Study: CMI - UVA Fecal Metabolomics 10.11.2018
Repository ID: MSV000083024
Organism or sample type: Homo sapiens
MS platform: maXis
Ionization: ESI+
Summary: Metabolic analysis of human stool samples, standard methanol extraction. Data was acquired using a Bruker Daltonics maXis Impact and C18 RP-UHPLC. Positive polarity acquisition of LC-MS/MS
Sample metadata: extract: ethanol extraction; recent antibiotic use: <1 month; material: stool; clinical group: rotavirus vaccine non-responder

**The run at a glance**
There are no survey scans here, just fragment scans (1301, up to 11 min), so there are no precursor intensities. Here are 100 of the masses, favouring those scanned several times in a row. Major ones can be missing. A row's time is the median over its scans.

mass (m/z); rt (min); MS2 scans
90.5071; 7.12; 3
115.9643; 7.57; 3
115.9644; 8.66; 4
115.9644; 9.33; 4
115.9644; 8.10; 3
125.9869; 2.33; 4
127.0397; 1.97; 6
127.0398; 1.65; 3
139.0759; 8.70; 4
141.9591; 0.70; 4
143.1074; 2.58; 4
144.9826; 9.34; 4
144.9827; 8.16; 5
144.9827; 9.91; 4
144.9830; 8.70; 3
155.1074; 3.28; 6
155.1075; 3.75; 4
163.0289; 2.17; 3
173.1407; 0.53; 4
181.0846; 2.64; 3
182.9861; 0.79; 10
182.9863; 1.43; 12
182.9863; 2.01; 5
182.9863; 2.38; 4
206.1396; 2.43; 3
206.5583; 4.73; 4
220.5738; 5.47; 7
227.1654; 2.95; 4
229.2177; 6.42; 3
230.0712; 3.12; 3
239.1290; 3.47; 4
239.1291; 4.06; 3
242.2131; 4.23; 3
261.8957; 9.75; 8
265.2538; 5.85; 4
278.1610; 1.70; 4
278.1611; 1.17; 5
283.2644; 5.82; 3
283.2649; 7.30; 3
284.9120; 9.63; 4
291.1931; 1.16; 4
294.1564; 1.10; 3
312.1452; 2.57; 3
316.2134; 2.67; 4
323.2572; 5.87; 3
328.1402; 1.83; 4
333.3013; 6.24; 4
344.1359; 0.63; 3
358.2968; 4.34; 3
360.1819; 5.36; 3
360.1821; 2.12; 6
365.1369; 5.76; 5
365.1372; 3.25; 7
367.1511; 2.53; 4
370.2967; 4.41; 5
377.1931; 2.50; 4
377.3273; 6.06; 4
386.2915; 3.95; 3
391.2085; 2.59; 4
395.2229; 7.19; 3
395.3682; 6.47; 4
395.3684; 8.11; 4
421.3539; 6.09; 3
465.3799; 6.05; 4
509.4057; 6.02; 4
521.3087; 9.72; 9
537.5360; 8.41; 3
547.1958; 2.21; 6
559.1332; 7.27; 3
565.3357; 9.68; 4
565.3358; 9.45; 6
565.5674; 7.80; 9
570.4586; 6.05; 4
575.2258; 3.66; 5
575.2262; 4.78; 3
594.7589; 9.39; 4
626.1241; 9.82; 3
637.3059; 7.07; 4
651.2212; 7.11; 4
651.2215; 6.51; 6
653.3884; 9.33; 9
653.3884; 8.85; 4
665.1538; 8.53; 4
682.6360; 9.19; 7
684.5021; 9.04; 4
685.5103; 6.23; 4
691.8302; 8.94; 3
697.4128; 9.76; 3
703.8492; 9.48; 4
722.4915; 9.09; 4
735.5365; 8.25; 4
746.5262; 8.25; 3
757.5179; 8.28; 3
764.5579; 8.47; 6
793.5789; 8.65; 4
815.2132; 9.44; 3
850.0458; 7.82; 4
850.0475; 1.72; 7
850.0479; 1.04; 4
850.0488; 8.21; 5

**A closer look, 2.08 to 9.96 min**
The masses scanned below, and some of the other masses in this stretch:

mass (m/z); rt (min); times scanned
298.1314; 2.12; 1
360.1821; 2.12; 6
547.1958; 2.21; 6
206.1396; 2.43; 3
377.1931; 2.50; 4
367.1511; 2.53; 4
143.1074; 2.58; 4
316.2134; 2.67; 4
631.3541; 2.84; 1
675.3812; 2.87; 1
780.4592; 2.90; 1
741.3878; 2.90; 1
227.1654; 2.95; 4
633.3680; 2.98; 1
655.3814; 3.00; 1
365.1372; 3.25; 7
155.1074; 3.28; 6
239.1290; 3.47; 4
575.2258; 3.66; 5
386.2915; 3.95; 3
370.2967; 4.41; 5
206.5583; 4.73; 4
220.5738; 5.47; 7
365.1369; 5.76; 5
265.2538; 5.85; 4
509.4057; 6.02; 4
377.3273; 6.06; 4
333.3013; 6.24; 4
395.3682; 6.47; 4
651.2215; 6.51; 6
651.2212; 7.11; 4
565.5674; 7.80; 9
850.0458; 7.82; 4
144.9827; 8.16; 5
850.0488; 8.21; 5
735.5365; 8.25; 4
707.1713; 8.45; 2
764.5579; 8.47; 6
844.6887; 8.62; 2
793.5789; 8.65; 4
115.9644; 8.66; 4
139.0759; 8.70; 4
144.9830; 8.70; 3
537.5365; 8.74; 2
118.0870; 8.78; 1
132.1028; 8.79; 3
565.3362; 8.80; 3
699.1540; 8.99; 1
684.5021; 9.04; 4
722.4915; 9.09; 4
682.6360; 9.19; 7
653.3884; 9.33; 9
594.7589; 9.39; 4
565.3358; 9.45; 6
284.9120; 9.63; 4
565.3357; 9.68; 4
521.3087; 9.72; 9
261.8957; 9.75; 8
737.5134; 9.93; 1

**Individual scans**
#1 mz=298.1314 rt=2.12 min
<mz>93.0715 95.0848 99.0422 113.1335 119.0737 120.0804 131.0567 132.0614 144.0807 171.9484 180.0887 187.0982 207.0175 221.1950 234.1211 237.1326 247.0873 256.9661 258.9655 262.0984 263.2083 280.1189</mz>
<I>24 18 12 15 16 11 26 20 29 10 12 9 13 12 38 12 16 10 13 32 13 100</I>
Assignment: The ion is C14H20NO6+. A better scan would help confirm this.

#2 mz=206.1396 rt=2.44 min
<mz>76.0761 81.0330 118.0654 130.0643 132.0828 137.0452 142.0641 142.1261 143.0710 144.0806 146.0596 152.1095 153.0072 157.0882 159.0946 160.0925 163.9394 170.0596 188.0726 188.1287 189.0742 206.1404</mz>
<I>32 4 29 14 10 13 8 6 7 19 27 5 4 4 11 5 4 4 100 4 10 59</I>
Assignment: The ion is C9H20NO4+. A better scan would help confirm this. Much of the strong signal is not assigned to this ion.

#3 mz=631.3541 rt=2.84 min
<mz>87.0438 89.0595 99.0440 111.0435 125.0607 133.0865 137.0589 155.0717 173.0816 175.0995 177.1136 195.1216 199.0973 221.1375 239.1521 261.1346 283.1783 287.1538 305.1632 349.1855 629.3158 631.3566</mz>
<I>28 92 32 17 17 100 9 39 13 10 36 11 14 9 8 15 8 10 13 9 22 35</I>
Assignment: Ion C28H55O15+, likely [M+H]+ of C28H54O15; structure open.
Peaks: 631.3566 = C28H55O15+ precursor | 349.1855 = C16H29O8+ | 261.1346 = C12H21O6+ | 221.1375 = C10H21O5+ | 199.0973 = C10H15O4+ | 177.1136 = C8H17O4+ | 173.0816 = C8H13O4+ | 155.0717 = C8H11O3+ | 137.0589 = C8H9O2+ | 133.0865 = C6H13O3+ | 125.0607 = C7H9O2+ | 111.0435 = C6H7O2+ | 99.0440 = C5H7O2+ | 89.0595 = C4H9O2+ | 87.0438 = C4H7O2+
Chance of each structure for C28H54O15 [M+H]+: OCCOCCOCCOCCOCCOCCOC1COC2C(OCCOCCOCCOCCOCCO)COC12 (in silico) (5%) | O=C(O)CCCCC(=O)OCCOCCOCCOCCOCCOCCOCCOCCOCCOCCOCCO (4%) | O=C(CCCCC(=O)OCCOCCOCCOCCOCCOCCO)OCCOCCOCCOCCOCCO (in silico) (3%) | something else (88%)

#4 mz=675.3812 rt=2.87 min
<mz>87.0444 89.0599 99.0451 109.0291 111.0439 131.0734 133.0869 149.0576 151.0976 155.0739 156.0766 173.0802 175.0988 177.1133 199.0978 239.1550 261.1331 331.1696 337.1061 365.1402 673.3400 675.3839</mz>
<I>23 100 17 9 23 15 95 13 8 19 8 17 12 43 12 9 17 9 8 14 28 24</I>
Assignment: Low-mass fragments fit 99.0451 C5H7O2+, 89.0599 C4H9O2+, 87.0444 C4H7O2+.

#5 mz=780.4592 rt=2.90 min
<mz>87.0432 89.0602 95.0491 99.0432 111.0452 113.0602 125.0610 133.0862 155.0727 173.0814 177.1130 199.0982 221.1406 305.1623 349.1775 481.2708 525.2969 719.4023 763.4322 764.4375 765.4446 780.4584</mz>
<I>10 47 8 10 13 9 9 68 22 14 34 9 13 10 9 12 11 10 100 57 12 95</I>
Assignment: Neutral losses: NH3 to 763.4322. Low-mass fragments fit 125.0610 C7H9O2+, 111.0452 C6H7O2+, 89.0602 C4H9O2+, 87.0432 C4H7O2+.

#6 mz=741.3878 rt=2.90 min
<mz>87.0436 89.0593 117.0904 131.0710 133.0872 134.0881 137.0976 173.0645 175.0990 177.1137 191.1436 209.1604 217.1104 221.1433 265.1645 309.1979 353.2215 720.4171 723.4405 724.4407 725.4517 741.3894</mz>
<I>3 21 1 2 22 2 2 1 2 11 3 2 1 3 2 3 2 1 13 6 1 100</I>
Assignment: Low-mass fragments fit 137.0976 C9H13O+, 89.0593 C4H9O2+, 87.0436 C4H7O2+.

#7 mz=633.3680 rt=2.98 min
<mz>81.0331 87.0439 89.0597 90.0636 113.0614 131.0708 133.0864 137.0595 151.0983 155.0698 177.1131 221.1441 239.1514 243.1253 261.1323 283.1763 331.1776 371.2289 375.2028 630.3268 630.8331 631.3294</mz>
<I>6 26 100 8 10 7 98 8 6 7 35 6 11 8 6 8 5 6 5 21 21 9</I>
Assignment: Low-mass fragments fit 89.0597 C4H9O2+, 87.0439 C4H7O2+. Formula candidates: C35H53O10+ 0.09.

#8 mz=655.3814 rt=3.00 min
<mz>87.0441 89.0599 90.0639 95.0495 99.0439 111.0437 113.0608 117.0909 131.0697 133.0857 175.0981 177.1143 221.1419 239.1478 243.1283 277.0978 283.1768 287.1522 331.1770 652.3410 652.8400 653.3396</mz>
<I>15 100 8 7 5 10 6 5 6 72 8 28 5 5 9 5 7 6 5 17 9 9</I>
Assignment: Low-mass fragments fit 113.0608 C6H9O2+, 89.0599 C4H9O2+, 87.0441 C4H7O2+.

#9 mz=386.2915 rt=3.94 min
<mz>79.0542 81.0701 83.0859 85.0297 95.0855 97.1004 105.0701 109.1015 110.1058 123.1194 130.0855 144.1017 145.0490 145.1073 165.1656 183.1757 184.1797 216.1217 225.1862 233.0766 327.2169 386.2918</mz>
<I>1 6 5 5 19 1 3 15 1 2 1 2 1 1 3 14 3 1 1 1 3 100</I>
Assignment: Ion C21H40NO5+, likely [M+H]+ of C21H39NO5; structure open.
Peaks: 386.2918 = C21H40NO5+ precursor | 327.2169 = C18H31O5+ (C3H9N lost) | 225.1862 = C14H25O2+ | 183.1757 = C12H23O+ | 145.0490 = C6H9O4+ | 144.1017 = C7H14NO2+ | 130.0855 = C6H12NO2+ | 109.1015 = C8H13+ | 105.0701 = C8H9+ | 97.1004 = C7H13+ | 95.0855 = C7H11+ | 85.0297 = C4H5O2+ | 83.0859 = C6H11+ | 81.0701 = C6H9+ | 79.0542 = C6H7+

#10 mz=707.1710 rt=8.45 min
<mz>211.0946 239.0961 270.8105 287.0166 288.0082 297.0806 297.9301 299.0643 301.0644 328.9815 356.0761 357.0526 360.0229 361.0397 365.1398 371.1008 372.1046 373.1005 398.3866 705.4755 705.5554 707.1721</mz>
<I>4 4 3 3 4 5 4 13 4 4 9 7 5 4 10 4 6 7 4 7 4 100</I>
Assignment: Unknown.

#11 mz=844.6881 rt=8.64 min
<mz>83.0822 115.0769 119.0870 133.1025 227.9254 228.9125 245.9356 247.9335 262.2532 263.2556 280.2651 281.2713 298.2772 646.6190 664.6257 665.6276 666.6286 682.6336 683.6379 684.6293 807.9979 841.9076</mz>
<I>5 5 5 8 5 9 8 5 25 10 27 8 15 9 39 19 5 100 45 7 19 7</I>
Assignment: Likely the lipid HexCer 42:1;O4 (C48H93NO10, [M+H]+).
Peaks: 684.6293 = C45H82NO3+ | 682.6336 = C42H84NO5+ | 664.6257 = C42H82NO4+ | 646.6190 = C42H80NO3+ | 298.2772 = C18H36NO2+ | 280.2651 = C18H34NO+ | 262.2532 = C18H32N+ | 133.1025 = C10H13+ | 119.0870 = C9H11+ | 115.0769 = C6H11O2+

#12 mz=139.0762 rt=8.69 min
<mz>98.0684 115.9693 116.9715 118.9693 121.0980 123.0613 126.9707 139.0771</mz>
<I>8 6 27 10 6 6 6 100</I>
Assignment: The ion is C8H11O2+. A better scan would help confirm this.

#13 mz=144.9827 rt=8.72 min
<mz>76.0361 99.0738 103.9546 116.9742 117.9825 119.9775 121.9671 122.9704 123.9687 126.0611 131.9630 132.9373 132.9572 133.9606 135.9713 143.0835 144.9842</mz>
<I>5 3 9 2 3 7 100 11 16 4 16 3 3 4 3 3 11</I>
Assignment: Likely inorganic or metal-containing ion.

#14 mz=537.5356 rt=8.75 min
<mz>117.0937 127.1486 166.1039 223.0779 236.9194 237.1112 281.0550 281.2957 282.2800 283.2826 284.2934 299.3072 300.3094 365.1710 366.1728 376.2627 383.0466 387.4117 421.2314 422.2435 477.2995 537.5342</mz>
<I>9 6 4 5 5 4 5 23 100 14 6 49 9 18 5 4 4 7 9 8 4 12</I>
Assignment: Ion C34H69N2O2+, likely [M+H]+ of C34H68N2O2; structure open.
Peaks: 537.5342 = C34H69N2O2+ precursor | 299.3072 = C18H39N2O+ | 282.2800 = C18H36NO+ | 281.2957 = C18H37N2+ | 127.1486 = C9H19+
Chance of each structure for C34H68N2O2 [M+H]+: N-[2-(hexadecanoylamino)ethyl]hexadecanamide, CCCCCCCCCCCCCCCC(=O)NCCNC(=O)CCCCCCCCCCCCCCC (21%) | 2-hexyl-N-[2-(2-hexyldecanoylamino)ethyl]decanamide, CCCCCCCCC(CCCCCC)C(=O)NCCNC(=O)C(CCCCCC)CCCCCCCC (4%) | something else (75%)

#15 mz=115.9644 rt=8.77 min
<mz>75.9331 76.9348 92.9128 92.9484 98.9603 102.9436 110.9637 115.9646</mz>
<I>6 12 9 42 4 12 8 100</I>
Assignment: Likely inorganic or metal-containing ion.

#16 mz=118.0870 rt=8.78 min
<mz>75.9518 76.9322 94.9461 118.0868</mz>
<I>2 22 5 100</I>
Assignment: Best ion formula, uncertain: C5H12NO2+.

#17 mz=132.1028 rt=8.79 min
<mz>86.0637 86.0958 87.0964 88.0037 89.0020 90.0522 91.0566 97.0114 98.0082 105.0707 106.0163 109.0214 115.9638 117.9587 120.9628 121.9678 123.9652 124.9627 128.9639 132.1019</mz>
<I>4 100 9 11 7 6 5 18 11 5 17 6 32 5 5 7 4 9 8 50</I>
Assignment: Ion C6H14NO2+, likely [M+H]+ of C6H13NO2; structure open. A better scan would help confirm this.
Peaks: 132.1019 = C6H14NO2+ precursor | 86.0958 = C5H12N+ (CH2O2 lost)
Chance of each structure for C6H13NO2 [M+H]+: Leucine, CC(C)CC(N)C(=O)O (5%) | Isoleucine, CCC(C)C(N)C(=O)O (4%) | 2-(propylamino)propanoic acid, CCCNC(C)C(=O)O (3%) | something else (88%)

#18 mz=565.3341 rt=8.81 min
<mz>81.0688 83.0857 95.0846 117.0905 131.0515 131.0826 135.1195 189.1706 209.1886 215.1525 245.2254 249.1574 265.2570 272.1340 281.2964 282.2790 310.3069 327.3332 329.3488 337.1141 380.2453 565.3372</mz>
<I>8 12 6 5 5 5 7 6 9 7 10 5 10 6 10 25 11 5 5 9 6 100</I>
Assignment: Low-mass fragments fit 83.0857 C6H11+.

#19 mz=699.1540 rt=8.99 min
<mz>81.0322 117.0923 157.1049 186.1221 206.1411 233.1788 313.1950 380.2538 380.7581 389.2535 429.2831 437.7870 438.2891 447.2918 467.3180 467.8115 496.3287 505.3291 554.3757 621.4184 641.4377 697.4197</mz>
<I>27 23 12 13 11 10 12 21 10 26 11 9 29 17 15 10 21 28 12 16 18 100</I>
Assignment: Low-mass fragments fit 117.0923 C6H13O2+.

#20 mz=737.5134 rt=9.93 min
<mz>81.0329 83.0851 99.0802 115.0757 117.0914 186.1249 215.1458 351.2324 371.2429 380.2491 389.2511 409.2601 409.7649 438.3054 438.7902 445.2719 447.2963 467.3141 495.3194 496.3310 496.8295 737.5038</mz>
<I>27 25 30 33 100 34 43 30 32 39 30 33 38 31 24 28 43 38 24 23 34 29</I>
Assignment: Low-mass fragments fit 83.0851 C6H11+.

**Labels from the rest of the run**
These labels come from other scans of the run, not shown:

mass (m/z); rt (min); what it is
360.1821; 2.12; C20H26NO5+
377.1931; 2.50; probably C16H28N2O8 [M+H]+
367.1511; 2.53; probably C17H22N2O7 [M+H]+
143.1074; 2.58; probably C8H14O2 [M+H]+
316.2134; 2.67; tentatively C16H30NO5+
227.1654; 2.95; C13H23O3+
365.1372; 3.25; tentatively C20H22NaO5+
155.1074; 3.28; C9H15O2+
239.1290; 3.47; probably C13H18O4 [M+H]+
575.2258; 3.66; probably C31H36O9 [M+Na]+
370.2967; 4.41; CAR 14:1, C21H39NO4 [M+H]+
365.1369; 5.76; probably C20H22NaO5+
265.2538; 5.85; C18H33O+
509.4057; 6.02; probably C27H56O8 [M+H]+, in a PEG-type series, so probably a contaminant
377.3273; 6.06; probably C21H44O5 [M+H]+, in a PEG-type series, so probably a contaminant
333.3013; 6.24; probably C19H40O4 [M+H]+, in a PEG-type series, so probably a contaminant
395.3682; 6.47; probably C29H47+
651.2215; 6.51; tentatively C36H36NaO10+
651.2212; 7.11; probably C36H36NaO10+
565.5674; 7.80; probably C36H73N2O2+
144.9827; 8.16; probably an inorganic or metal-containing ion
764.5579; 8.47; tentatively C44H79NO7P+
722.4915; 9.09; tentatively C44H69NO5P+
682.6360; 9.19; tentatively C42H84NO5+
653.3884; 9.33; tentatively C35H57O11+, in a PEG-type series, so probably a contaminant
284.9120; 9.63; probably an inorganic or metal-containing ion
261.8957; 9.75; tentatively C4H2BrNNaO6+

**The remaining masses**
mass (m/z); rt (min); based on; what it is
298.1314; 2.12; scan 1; probably C14H20NO6+
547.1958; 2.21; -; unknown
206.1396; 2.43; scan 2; probably C9H20NO4+ (the spectrum may be mixed)
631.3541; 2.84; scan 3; probably C28H54O15 [M+H]+
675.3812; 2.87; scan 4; unknown
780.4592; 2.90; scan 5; unknown
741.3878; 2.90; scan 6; unknown
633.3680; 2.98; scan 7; unknown
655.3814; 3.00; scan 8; unknown
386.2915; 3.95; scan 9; probably C21H39NO5 [M+H]+
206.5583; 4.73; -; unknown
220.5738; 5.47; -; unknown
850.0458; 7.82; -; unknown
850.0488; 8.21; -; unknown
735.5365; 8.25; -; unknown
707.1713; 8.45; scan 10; unknown
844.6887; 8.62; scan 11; likely HexCer 42:1;O4, C48H93NO10 [M+H]+
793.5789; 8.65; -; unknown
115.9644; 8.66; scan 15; probably an inorganic or metal-containing ion
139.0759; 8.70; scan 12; probably C8H11O2+
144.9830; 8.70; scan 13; probably an inorganic or metal-containing ion
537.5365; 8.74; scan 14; probably C34H68N2O2 [M+H]+
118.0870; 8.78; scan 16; tentatively C5H12NO2+
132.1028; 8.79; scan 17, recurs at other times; probably C6H13NO2 [M+H]+ (perhaps background, or a peak's tail)
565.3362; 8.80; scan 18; unknown
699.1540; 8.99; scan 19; unknown
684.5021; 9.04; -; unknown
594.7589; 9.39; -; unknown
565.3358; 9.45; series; likely a PEG-type polymer or detergent, in a series with steps of C2H4O
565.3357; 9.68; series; likely a PEG-type polymer or detergent, in a series with steps of C2H4O
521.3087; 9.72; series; likely a PEG-type polymer or detergent, in a series with steps of C2H4O
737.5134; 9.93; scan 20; unknown